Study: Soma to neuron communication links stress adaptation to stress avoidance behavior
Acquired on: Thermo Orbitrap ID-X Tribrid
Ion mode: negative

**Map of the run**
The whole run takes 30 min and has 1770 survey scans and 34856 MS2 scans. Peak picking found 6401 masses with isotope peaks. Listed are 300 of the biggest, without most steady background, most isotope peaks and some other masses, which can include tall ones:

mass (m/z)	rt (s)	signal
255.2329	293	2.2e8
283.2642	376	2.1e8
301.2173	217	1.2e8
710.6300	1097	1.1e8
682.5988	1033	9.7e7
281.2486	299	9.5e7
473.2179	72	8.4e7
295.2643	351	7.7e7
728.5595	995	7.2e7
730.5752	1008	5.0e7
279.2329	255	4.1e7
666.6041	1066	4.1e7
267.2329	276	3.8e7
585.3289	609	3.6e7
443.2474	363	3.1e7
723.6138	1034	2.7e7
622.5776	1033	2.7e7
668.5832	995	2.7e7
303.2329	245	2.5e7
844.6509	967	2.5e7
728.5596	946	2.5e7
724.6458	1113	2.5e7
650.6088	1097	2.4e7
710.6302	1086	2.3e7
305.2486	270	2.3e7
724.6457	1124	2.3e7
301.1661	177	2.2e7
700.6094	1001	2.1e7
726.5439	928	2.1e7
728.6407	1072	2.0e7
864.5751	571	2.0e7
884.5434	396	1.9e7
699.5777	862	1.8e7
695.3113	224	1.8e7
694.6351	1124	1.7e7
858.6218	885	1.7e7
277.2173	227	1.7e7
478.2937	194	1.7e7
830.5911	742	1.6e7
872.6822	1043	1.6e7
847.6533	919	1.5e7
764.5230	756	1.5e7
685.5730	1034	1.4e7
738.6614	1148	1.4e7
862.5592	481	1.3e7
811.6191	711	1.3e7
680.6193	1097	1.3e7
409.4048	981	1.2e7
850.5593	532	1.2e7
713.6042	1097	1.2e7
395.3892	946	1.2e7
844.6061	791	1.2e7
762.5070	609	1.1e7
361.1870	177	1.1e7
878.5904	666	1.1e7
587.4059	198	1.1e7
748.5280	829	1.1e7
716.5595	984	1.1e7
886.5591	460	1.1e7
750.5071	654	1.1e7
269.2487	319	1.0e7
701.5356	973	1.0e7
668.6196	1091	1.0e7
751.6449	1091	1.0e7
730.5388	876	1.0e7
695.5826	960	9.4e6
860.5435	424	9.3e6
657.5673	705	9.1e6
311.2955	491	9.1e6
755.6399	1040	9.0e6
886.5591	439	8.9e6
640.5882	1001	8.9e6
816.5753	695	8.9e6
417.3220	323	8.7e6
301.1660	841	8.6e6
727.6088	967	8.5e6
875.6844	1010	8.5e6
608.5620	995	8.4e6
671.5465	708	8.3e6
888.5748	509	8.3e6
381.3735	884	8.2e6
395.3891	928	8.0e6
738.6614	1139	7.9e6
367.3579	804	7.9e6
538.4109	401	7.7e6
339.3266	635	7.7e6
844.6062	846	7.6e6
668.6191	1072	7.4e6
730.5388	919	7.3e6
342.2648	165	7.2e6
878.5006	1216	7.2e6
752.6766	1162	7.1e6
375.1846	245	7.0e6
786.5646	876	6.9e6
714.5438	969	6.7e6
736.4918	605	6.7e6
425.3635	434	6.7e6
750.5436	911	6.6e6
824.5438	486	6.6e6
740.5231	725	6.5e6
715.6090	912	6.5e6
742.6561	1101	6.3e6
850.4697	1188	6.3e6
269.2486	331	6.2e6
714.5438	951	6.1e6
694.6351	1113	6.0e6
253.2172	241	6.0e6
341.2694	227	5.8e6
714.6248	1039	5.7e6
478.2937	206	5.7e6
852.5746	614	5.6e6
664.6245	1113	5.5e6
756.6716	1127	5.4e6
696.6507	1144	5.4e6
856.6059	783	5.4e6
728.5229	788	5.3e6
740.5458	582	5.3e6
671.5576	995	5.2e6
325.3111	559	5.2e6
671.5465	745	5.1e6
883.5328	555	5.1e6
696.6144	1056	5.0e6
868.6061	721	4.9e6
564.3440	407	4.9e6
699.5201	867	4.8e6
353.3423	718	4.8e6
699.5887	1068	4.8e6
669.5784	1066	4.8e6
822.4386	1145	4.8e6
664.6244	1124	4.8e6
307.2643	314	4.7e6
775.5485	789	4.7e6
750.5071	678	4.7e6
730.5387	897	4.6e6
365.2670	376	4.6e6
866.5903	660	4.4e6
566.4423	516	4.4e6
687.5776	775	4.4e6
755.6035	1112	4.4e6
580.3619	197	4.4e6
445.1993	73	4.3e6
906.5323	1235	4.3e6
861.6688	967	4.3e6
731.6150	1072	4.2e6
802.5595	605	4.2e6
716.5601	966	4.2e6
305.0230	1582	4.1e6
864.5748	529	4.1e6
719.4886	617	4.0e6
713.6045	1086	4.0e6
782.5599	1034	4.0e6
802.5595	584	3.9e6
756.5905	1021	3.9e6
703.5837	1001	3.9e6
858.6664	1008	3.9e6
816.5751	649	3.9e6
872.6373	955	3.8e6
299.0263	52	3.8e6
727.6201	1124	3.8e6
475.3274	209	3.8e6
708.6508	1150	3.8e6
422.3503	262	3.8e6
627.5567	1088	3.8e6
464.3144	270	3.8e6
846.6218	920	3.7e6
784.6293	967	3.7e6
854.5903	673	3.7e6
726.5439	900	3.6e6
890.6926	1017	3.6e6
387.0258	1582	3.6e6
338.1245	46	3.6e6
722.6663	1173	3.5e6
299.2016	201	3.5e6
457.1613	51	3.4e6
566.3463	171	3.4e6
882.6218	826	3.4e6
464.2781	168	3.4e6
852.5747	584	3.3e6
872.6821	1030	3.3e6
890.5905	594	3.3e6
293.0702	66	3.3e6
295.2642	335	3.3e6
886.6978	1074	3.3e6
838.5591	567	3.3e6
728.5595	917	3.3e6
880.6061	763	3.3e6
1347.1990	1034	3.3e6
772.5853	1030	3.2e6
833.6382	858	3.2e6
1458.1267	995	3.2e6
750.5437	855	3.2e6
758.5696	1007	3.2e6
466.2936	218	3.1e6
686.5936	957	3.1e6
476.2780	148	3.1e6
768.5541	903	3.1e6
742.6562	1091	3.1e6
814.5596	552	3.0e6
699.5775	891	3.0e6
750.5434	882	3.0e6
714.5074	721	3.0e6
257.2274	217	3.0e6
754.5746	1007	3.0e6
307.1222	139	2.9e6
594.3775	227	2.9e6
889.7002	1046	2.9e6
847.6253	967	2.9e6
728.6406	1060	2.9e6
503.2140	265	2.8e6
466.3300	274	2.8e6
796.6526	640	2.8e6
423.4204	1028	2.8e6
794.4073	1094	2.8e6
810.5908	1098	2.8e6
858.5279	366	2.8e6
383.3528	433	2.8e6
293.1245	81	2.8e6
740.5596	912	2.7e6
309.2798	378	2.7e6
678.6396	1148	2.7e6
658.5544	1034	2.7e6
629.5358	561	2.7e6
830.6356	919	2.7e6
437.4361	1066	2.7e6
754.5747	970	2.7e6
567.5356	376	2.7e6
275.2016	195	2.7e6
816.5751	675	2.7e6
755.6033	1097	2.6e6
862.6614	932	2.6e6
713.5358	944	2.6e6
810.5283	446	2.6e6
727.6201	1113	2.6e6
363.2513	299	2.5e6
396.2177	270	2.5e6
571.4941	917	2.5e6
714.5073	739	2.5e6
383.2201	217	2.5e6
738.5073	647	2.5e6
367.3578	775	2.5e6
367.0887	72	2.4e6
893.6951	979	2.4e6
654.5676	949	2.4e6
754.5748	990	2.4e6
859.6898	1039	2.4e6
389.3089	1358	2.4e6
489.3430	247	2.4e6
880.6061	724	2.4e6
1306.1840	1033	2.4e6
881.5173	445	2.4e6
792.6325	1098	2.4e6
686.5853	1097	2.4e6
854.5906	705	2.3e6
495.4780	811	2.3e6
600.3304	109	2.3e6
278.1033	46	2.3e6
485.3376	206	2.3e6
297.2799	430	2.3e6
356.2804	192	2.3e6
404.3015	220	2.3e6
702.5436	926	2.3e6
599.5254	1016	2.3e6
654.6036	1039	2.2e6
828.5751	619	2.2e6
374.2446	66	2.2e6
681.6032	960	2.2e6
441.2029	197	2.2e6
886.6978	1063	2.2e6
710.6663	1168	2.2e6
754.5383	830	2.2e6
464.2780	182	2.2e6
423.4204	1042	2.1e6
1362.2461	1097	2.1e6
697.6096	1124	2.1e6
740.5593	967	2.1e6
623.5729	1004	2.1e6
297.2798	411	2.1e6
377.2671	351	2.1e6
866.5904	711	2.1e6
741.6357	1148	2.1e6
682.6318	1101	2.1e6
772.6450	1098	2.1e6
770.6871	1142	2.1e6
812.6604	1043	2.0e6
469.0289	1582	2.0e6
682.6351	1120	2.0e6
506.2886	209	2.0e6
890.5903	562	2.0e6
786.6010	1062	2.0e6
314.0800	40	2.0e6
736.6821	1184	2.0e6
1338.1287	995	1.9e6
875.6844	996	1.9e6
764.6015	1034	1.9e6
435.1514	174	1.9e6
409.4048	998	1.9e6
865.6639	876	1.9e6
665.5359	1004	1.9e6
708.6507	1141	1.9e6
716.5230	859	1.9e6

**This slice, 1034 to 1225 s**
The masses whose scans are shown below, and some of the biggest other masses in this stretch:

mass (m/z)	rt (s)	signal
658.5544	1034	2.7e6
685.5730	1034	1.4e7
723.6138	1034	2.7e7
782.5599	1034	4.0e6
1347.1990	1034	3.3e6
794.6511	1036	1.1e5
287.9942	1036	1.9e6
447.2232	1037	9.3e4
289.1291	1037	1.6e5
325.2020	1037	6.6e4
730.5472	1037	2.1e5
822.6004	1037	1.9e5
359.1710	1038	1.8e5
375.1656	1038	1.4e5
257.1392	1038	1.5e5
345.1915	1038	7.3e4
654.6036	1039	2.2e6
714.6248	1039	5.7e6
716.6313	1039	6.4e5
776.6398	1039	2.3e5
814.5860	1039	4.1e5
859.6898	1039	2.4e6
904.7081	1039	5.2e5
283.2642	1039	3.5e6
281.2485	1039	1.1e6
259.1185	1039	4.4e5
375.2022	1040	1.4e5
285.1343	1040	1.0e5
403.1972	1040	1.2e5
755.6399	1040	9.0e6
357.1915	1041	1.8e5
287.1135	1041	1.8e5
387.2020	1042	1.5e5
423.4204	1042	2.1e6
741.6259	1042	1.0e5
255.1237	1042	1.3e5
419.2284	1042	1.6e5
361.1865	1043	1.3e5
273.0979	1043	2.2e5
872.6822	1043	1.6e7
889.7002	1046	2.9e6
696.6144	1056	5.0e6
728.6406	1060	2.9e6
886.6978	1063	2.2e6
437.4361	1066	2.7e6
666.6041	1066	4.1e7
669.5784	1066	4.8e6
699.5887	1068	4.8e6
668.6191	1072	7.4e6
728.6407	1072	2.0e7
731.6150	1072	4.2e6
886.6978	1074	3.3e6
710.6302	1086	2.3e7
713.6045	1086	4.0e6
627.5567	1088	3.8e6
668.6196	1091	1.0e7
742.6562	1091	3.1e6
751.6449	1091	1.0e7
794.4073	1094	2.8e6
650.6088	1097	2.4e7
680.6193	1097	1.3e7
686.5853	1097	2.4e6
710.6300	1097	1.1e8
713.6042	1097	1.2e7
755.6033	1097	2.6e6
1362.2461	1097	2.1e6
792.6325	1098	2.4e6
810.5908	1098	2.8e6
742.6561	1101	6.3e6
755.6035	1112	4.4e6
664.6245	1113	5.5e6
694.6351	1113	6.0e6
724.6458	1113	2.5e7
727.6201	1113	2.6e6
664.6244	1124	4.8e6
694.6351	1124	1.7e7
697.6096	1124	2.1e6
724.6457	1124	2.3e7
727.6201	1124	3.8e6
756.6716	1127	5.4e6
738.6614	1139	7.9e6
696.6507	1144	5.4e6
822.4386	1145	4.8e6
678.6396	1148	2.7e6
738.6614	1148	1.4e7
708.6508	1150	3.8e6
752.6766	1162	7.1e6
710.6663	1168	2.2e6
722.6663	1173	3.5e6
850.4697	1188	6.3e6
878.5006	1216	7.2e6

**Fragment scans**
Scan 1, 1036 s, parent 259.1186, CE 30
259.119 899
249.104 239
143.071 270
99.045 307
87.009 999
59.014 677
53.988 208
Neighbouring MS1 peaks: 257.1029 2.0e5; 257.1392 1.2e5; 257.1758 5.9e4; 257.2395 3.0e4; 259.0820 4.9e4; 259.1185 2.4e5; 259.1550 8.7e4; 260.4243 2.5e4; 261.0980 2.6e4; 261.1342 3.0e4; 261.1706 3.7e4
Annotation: Composition C12H19O6-; not identified further. (p = 1.00).
Fragment ions: 59.014 C2H3O2-; 87.009 C3H3O3-; 99.045 C5H7O2-; 143.071 C7H11O3-; 259.119 precursor

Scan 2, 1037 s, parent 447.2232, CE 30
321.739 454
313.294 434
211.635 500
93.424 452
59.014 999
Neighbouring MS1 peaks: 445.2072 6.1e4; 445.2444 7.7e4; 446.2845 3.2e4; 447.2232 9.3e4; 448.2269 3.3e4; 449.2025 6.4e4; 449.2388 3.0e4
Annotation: Ion formula probably C21H35O10-. Some main peaks are unassigned, so the spectrum may be mixed.

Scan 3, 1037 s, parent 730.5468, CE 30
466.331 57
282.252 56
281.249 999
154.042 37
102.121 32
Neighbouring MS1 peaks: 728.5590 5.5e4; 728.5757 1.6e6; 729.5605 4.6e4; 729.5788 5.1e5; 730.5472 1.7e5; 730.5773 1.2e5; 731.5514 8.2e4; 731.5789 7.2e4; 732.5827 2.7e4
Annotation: Formula candidates: C40H76NO10- 0.81.

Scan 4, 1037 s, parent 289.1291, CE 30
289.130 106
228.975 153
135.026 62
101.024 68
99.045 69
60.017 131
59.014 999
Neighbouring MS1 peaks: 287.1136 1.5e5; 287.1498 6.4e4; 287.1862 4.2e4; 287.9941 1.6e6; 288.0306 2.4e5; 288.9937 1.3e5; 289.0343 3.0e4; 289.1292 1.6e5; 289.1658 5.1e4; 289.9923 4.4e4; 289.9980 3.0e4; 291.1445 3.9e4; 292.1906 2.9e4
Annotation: Ion formula probably C13H21O7-. A better scan would help confirm this. (p = 0.89) The spectrum may be mixed.
Fragment ions: 59.014 C2H3O2-; 99.045 C5H7O2-; 101.024 C4H5O3-; 289.130 precursor

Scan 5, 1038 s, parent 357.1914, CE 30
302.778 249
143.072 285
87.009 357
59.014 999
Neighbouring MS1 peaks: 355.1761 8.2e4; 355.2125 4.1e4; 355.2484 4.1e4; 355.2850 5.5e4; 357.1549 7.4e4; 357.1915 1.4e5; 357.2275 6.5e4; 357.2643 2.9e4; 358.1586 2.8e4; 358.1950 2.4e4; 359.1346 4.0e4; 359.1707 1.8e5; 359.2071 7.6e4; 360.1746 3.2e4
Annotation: Composition C18H29O7-; not identified further. (p = 0.94).
Fragment ions: 59.014 C2H3O2-; 87.009 C3H3O3-; 143.072 C7H11O3-

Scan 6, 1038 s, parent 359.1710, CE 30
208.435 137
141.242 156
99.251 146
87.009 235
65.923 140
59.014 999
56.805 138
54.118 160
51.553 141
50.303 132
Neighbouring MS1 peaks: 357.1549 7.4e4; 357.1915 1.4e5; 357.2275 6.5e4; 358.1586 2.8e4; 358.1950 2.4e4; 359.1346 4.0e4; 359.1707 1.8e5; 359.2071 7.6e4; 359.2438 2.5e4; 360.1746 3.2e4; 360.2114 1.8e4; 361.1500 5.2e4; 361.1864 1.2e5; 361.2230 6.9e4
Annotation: Composition C17H27O8-; not identified further. (p = 0.92).
Fragment ions: 59.014 C2H3O2-; 87.009 C3H3O3-

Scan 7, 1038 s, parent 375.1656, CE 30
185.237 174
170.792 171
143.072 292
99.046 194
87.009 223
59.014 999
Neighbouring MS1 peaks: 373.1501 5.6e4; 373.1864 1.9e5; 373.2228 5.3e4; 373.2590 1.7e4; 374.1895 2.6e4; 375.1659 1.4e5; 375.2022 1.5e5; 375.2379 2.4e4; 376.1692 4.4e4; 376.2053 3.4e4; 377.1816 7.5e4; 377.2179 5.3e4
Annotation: Ion formula probably C17H27O9-. (p = 0.82) The spectrum may be mixed.
Fragment ions: 59.014 C2H3O2-; 87.009 C3H3O3-; 99.046 C5H7O2-; 143.072 C7H11O3-

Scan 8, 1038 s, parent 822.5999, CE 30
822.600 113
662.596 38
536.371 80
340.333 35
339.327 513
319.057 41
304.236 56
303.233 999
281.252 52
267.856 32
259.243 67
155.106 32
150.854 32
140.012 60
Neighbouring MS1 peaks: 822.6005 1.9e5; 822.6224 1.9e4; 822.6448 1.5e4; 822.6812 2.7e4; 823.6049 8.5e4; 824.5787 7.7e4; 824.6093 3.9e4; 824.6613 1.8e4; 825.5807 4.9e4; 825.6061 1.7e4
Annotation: Lipid: PE 20:4_22:0 (C47H86NO8P, [M-H]-). Double-bond positions are not determined.
Fragment ions: 140.012 C2H7NO4P-; 259.243 C19H31-; 303.233 C20H31O2-; 339.327 C22H43O2-; 536.371 C27H55NO7P-; 822.600 precursor

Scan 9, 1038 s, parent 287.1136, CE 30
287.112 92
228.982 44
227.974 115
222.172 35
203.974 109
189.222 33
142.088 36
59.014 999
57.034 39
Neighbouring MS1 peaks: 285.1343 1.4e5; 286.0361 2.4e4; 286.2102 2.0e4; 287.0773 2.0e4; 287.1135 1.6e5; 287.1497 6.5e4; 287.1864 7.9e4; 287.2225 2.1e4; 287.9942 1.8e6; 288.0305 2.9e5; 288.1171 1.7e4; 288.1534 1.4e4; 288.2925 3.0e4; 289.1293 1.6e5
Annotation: Ion formula probably C13H19O7-. (p = 0.56) The spectrum may be mixed.
Fragment ions: 59.014 C2H3O2-; 287.112 precursor

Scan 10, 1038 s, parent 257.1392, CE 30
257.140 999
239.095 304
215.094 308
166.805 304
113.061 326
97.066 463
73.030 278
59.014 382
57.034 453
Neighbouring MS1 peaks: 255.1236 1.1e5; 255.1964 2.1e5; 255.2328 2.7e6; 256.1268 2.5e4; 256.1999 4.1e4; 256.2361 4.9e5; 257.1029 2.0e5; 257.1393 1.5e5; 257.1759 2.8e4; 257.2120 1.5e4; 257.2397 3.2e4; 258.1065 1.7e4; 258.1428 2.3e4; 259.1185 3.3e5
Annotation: Composition C13H21O5-; not identified further. (p = 0.97).
Fragment ions: 57.034 C3H5O-; 59.014 C2H3O2-; 73.030 C3H5O2-; 97.066 C6H9O-; 113.061 C6H9O2-; 257.140 precursor

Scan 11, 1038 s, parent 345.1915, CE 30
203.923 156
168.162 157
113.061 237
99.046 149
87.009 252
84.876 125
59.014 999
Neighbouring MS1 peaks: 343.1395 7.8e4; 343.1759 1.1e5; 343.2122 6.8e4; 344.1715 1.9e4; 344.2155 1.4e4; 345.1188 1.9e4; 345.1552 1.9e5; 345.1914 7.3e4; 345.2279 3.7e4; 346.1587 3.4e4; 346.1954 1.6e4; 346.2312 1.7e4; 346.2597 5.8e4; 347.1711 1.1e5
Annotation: Composition C17H29O7-; not identified further. (p = 0.98).
Fragment ions: 59.014 C2H3O2-; 87.009 C3H3O3-; 99.046 C5H7O2-; 113.061 C6H9O2-

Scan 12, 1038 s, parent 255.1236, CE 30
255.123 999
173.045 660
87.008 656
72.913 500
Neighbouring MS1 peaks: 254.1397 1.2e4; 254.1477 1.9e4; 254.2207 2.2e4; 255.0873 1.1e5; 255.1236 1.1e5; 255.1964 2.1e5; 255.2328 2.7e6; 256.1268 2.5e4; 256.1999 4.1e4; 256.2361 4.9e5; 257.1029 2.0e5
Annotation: Ion formula probably C13H19O5-. (p = 0.64) The spectrum may be mixed.
Fragment ions: 87.008 C3H3O3-; 173.045 C7H9O5- (C6H10 lost); 255.123 precursor

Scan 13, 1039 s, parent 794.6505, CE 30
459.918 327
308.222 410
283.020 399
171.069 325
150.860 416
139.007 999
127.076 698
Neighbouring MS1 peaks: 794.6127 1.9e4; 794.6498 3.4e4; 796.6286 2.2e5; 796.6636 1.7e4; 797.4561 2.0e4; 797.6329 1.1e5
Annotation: Ion formula probably C47H88NO8-. Another ion of the same compound would help confirm this. Some main peaks are unassigned, so the spectrum may be mixed.

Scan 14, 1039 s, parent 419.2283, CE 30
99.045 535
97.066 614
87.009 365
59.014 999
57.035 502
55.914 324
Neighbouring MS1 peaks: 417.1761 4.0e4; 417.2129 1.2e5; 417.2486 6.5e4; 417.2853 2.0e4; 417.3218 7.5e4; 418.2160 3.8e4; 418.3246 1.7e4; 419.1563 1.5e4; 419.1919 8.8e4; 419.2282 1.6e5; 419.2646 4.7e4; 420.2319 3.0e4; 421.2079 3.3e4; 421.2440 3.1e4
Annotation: Composition C20H35O9-; not identified further. (p = 0.97).
Fragment ions: 57.035 C3H5O-; 59.014 C2H3O2-; 87.009 C3H3O3-; 97.066 C6H9O-; 99.045 C5H7O2-

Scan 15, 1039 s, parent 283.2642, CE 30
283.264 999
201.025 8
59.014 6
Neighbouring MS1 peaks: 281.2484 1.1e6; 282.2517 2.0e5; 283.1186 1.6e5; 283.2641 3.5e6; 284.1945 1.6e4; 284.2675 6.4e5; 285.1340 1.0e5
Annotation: Composition C18H35O2-; not identified further. May be an in-source fragment.

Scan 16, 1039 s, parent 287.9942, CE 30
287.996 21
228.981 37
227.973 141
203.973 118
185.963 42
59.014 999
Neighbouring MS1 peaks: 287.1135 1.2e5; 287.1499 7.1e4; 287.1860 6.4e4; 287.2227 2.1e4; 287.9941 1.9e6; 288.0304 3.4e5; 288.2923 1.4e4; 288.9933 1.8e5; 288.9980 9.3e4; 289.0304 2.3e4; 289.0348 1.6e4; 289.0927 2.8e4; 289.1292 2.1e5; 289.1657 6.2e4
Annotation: Neutral losses: C2H4O2 to 227.973. Formula candidates: C8H8N3O5P2- 0.51. If right, neutral C8H9N3O5P2, [M-H]-. Under C8H8N3O5P2-: assigned product ions: 227.973 C6H4N3O3P2-, 203.973 C4H4N3O3P2-, 59.014 C2H3O2-.

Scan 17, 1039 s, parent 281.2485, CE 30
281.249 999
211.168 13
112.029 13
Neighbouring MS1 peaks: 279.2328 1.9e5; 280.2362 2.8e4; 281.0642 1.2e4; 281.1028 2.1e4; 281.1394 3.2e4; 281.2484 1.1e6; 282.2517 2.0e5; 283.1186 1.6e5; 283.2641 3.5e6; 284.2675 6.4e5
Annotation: Ion formula probably C18H33O2-. A better scan would help confirm this.

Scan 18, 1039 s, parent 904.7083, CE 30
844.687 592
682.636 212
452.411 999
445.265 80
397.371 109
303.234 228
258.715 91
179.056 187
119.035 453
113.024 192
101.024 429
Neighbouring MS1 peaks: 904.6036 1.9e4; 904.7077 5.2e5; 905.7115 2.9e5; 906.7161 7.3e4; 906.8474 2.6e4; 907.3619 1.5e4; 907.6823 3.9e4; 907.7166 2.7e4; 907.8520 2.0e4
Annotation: Ion C50H98NO12-, likely [M+CH3COO]- of C48H95NO10; structure open. (p = 0.96).
Fragment ions: 101.024 C4H5O3-; 113.024 C5H5O3-; 119.035 C4H7O4-; 179.056 C6H11O6-; 397.371 C28H47N-•; 445.265 C19H41O11-; 452.411 C28H54NO3-; 682.636 C42H84NO5-; 844.687 C48H94NO10- (C2H4O2 lost)

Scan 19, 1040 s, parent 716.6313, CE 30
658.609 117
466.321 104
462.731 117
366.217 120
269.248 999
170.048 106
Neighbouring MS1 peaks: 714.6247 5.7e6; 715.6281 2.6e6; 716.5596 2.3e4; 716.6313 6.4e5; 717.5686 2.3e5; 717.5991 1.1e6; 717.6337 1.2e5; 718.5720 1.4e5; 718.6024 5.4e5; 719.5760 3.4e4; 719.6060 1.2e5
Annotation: A weak lead: Cer 40:0;O4, C40H81NO5, [M+CH3COO]-. The selected precursor is its M+2 isotope peak. (p = 0.59)

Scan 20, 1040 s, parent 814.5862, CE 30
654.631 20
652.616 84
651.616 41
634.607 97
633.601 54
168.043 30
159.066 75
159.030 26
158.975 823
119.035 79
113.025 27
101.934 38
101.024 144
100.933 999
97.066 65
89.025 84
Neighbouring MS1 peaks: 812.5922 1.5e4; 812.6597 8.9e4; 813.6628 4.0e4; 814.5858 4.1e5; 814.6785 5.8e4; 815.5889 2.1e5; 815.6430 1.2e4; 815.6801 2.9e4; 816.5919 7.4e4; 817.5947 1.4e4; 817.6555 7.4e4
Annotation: No confident match or formula.

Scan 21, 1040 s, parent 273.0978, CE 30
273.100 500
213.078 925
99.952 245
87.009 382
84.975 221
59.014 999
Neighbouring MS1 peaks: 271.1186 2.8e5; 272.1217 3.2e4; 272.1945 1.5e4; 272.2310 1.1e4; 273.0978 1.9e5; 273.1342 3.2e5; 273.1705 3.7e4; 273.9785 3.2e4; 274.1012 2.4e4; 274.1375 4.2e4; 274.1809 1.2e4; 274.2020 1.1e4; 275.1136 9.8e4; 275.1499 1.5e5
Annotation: Composition C12H17O7-; not identified further. (p = 0.98).
Fragment ions: 59.014 C2H3O2-; 87.009 C3H3O3-; 213.078 C10H13O5- (C2H4O2 lost); 273.100 precursor

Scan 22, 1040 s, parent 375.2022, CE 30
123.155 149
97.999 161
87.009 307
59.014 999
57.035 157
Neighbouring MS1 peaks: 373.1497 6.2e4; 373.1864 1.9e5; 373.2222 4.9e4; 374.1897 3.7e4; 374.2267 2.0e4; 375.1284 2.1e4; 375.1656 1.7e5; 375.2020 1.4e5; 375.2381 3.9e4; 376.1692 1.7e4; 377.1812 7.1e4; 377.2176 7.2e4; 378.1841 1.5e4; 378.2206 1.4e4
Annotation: Composition C18H31O8-; not identified further. (p = 0.96).
Fragment ions: 57.035 C3H5O-; 59.014 C2H3O2-; 87.009 C3H3O3-

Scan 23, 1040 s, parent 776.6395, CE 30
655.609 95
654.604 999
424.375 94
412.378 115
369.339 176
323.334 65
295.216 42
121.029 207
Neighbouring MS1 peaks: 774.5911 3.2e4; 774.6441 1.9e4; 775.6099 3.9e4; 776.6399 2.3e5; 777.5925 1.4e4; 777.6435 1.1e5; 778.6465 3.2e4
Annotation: Ion formula probably C47H86NO7-. (p = 0.58).
Fragment ions: 121.029 C7H5O2-; 412.378 C25H50NO3-; 654.604 C40H80NO5-

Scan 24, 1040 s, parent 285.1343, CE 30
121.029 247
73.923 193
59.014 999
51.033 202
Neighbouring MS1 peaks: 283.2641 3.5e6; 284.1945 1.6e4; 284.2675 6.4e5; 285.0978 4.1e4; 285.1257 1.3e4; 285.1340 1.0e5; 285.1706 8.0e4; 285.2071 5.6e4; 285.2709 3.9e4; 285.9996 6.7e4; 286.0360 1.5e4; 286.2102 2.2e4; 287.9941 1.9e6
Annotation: Composition C14H21O6-; not identified further. (p = 0.92).
Fragment ions: 59.014 C2H3O2-; 121.029 C7H5O2-

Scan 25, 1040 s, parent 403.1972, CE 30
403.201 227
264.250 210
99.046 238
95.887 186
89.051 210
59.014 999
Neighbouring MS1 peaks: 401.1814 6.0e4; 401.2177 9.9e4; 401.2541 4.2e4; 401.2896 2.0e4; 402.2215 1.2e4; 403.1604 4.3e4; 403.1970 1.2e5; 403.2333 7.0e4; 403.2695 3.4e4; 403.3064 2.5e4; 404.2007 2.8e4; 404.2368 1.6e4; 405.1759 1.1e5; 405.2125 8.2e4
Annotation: Ion formula probably C19H31O9-. A better scan would help confirm this. (p = 0.88) The spectrum may be mixed.
Fragment ions: 59.014 C2H3O2-; 99.046 C5H7O2-; 403.201 precursor

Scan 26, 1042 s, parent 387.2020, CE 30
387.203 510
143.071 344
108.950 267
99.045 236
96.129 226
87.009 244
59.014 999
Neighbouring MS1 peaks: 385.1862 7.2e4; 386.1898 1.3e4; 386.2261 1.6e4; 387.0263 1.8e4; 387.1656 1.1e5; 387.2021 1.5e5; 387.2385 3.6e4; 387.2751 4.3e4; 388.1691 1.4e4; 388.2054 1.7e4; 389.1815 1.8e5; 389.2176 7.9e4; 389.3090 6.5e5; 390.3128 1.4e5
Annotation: Composition C19H31O8-; not identified further. (p = 0.99).
Fragment ions: 59.014 C2H3O2-; 87.009 C3H3O3-; 99.045 C5H7O2-; 143.071 C7H11O3-; 387.203 precursor

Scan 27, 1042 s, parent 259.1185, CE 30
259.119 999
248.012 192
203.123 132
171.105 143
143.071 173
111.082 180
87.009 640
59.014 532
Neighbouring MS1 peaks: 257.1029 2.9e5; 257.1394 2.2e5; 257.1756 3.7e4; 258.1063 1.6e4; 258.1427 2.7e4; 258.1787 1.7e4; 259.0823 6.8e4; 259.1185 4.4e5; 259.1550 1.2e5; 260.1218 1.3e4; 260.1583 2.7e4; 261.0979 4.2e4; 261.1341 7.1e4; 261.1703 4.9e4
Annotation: Composition C12H19O6-; not identified further. (p = 0.99).
Fragment ions: 59.014 C2H3O2-; 87.009 C3H3O3-; 111.082 C7H11O-; 143.071 C7H11O3-; 259.119 precursor

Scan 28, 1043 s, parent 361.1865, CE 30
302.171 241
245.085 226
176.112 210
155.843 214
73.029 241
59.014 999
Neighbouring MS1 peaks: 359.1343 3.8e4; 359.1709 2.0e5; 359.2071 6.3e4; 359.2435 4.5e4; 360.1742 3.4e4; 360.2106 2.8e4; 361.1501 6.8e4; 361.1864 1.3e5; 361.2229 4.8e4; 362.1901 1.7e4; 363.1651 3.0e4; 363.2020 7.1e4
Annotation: Composition C17H29O8-; not identified further. (p = 0.91).
Fragment ions: 59.014 C2H3O2-; 73.029 C3H5O2-

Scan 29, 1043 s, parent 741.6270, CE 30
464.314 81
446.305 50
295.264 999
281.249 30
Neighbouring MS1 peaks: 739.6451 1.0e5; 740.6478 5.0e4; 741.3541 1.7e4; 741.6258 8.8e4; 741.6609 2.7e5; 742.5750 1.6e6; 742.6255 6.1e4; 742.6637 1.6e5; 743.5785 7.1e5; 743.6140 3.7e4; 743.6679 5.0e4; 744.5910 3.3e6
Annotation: Formula candidates: C43H86N2O5P- 0.26. The spectrum may be mixed.

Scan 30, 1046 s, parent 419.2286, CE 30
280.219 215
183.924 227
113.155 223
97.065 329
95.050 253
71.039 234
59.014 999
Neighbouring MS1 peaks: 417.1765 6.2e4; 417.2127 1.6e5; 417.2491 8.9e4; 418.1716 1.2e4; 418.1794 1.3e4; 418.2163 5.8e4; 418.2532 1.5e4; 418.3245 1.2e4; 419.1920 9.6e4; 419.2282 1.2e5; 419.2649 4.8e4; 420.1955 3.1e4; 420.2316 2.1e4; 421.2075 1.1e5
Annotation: Composition C20H35O9-; not identified further. A better scan would help confirm this. (p = 0.95) The spectrum may be mixed.
Fragment ions: 59.014 C2H3O2-; 95.050 C6H7O-; 97.065 C6H9O-

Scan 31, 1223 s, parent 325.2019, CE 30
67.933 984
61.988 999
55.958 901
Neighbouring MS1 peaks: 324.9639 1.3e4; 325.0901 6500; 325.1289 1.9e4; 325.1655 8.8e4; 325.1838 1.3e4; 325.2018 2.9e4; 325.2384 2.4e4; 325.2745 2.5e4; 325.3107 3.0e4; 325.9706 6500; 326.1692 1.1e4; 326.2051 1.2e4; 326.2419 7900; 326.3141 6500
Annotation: Ion formula probably C18H29O5-. Another ion of the same compound would help confirm this. The spectrum may be mixed.

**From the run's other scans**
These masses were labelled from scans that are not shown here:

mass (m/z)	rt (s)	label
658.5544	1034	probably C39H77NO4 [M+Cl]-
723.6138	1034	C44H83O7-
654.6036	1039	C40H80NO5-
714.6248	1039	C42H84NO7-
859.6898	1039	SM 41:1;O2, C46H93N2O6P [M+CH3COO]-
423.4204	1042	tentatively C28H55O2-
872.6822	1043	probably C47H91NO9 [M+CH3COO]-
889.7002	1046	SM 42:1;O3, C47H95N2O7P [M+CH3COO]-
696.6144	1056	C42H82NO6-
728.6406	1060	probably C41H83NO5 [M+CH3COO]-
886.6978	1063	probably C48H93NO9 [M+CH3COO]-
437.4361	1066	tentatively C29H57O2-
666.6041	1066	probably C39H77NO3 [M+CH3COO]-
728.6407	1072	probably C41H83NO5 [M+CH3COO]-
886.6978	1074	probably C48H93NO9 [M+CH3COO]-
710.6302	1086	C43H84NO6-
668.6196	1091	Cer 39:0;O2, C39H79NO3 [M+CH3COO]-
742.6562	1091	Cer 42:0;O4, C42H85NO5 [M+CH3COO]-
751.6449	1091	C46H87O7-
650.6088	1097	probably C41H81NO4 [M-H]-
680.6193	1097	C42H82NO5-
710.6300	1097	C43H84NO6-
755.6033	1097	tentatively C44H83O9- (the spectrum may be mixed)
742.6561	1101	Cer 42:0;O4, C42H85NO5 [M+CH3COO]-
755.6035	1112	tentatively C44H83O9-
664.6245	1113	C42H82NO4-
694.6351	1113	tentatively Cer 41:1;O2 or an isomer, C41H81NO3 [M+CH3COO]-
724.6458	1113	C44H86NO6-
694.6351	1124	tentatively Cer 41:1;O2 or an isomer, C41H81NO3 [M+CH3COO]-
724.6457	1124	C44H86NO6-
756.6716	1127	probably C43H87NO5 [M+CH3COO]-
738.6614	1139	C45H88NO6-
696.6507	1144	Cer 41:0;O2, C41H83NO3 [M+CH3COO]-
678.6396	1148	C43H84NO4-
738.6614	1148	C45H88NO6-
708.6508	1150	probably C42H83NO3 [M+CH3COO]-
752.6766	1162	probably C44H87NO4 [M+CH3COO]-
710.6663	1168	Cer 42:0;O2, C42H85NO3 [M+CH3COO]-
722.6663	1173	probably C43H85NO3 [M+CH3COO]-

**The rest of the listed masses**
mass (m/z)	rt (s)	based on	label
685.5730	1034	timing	probably [M+NO3]- of the molecule that gives 658.5544 (C39H77NO4)
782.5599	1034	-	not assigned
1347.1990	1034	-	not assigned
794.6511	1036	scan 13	tentatively C47H88NO8- (the spectrum may be mixed)
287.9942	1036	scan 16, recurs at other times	not assigned (perhaps background, or a peak's tail)
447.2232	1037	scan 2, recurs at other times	tentatively C21H35O10- (the spectrum may be mixed) (perhaps background, or a peak's tail)
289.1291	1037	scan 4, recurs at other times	tentatively C13H21O7- (the spectrum may be mixed) (perhaps background, or a peak's tail)
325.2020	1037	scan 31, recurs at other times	tentatively C18H29O5- (the spectrum may be mixed) (perhaps background, or a peak's tail)
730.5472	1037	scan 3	not assigned
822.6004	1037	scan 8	PE 20:4_22:0, C47H86NO8P [M-H]-
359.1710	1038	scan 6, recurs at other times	C17H27O8- (perhaps background, or a peak's tail)
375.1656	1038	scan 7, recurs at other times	tentatively C17H27O9- (the spectrum may be mixed) (perhaps background, or a peak's tail)
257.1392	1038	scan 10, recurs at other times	C13H21O5- (perhaps background, or a peak's tail)
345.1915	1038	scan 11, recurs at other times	C17H29O7- (perhaps background, or a peak's tail)
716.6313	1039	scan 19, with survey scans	probably an isotope peak of 714.6248
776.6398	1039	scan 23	tentatively C47H86NO7-
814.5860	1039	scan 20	not assigned
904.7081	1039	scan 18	probably C48H95NO10 [M+CH3COO]-
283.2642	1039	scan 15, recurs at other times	probably C18H35O2- (perhaps background, or a peak's tail)
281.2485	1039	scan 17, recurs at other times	tentatively C18H33O2- (perhaps background, or a peak's tail)
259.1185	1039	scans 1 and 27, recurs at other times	C12H19O6- (perhaps background, or a peak's tail)
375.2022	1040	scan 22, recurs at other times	C18H31O8- (perhaps background, or a peak's tail)
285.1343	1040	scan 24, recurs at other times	C14H21O6- (perhaps background, or a peak's tail)
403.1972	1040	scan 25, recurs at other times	tentatively C19H31O9- (the spectrum may be mixed) (perhaps background, or a peak's tail)
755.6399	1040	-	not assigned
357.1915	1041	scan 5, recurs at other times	C18H29O7- (perhaps background, or a peak's tail)
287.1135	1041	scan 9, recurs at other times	tentatively C13H19O7- (the spectrum may be mixed) (perhaps background, or a peak's tail)
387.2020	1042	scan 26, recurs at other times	C19H31O8- (perhaps background, or a peak's tail)
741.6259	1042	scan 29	not assigned
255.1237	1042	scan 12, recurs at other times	tentatively C13H19O5- (the spectrum may be mixed) (perhaps background, or a peak's tail)
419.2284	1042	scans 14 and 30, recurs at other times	C20H35O9- (perhaps background, or a peak's tail)
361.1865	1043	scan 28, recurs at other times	C17H29O8- (perhaps background, or a peak's tail)
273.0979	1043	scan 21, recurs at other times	C12H17O7- (perhaps background, or a peak's tail)
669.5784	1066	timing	probably [M+NO3]- of the molecule that gives 666.6041 (C39H77NO3)
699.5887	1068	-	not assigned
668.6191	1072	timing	probably [M-H]- of the molecule that gives 728.6407 (C41H83NO5)
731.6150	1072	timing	probably [M+NO3]- of the molecule that gives 728.6407 (C41H83NO5)
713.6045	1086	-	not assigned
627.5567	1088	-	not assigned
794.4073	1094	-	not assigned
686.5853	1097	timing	probably [M+Cl]- of the molecule that gives 650.6088 (C41H81NO4)
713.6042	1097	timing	probably [M+NO3]- of the molecule that gives 650.6088 (C41H81NO4)
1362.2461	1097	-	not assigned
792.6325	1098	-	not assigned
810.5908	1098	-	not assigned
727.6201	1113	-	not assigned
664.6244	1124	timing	probably [M-H]- of the molecule that gives 724.6457 (C42H83NO4)
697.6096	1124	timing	probably [M+NO3]- of the molecule that gives 694.6351 (tentatively Cer 41:1;O2 or an isomer)
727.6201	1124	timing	probably [M+NO3]- of the molecule that gives 724.6457 (C42H83NO4)
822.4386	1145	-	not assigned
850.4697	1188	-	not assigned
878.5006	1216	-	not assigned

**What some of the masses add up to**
- At 1034 s, 2 masses probably come from one molecule, C39H77NO4: 658.5544 [M+Cl]- and 685.5730 [M+NO3]-.
- At 1066 s, 2 masses probably come from one molecule, C39H77NO3: 666.6041 [M+CH3COO]- and 669.5784 [M+NO3]-.
- At 1072 s, 3 masses probably come from one molecule, C41H83NO5: 728.6407 [M+CH3COO]-, 668.6191 [M-H]- and 731.6150 [M+NO3]-.
- At 1097 s, 3 masses probably come from one molecule, C41H81NO4: 650.6088 [M-H]-, 686.5853 [M+Cl]- and 713.6042 [M+NO3]-.
- At 1124 s, 2 masses probably come from one molecule, tentatively Cer 41:1;O2 or an isomer (C41H81NO3): 694.6351 [M+CH3COO]- and 697.6096 [M+NO3]-.
- At 1124 s, 3 masses probably come from one molecule, C42H83NO4: 724.6457 [M+CH3COO]-, 664.6244 [M-H]- and 727.6201 [M+NO3]-.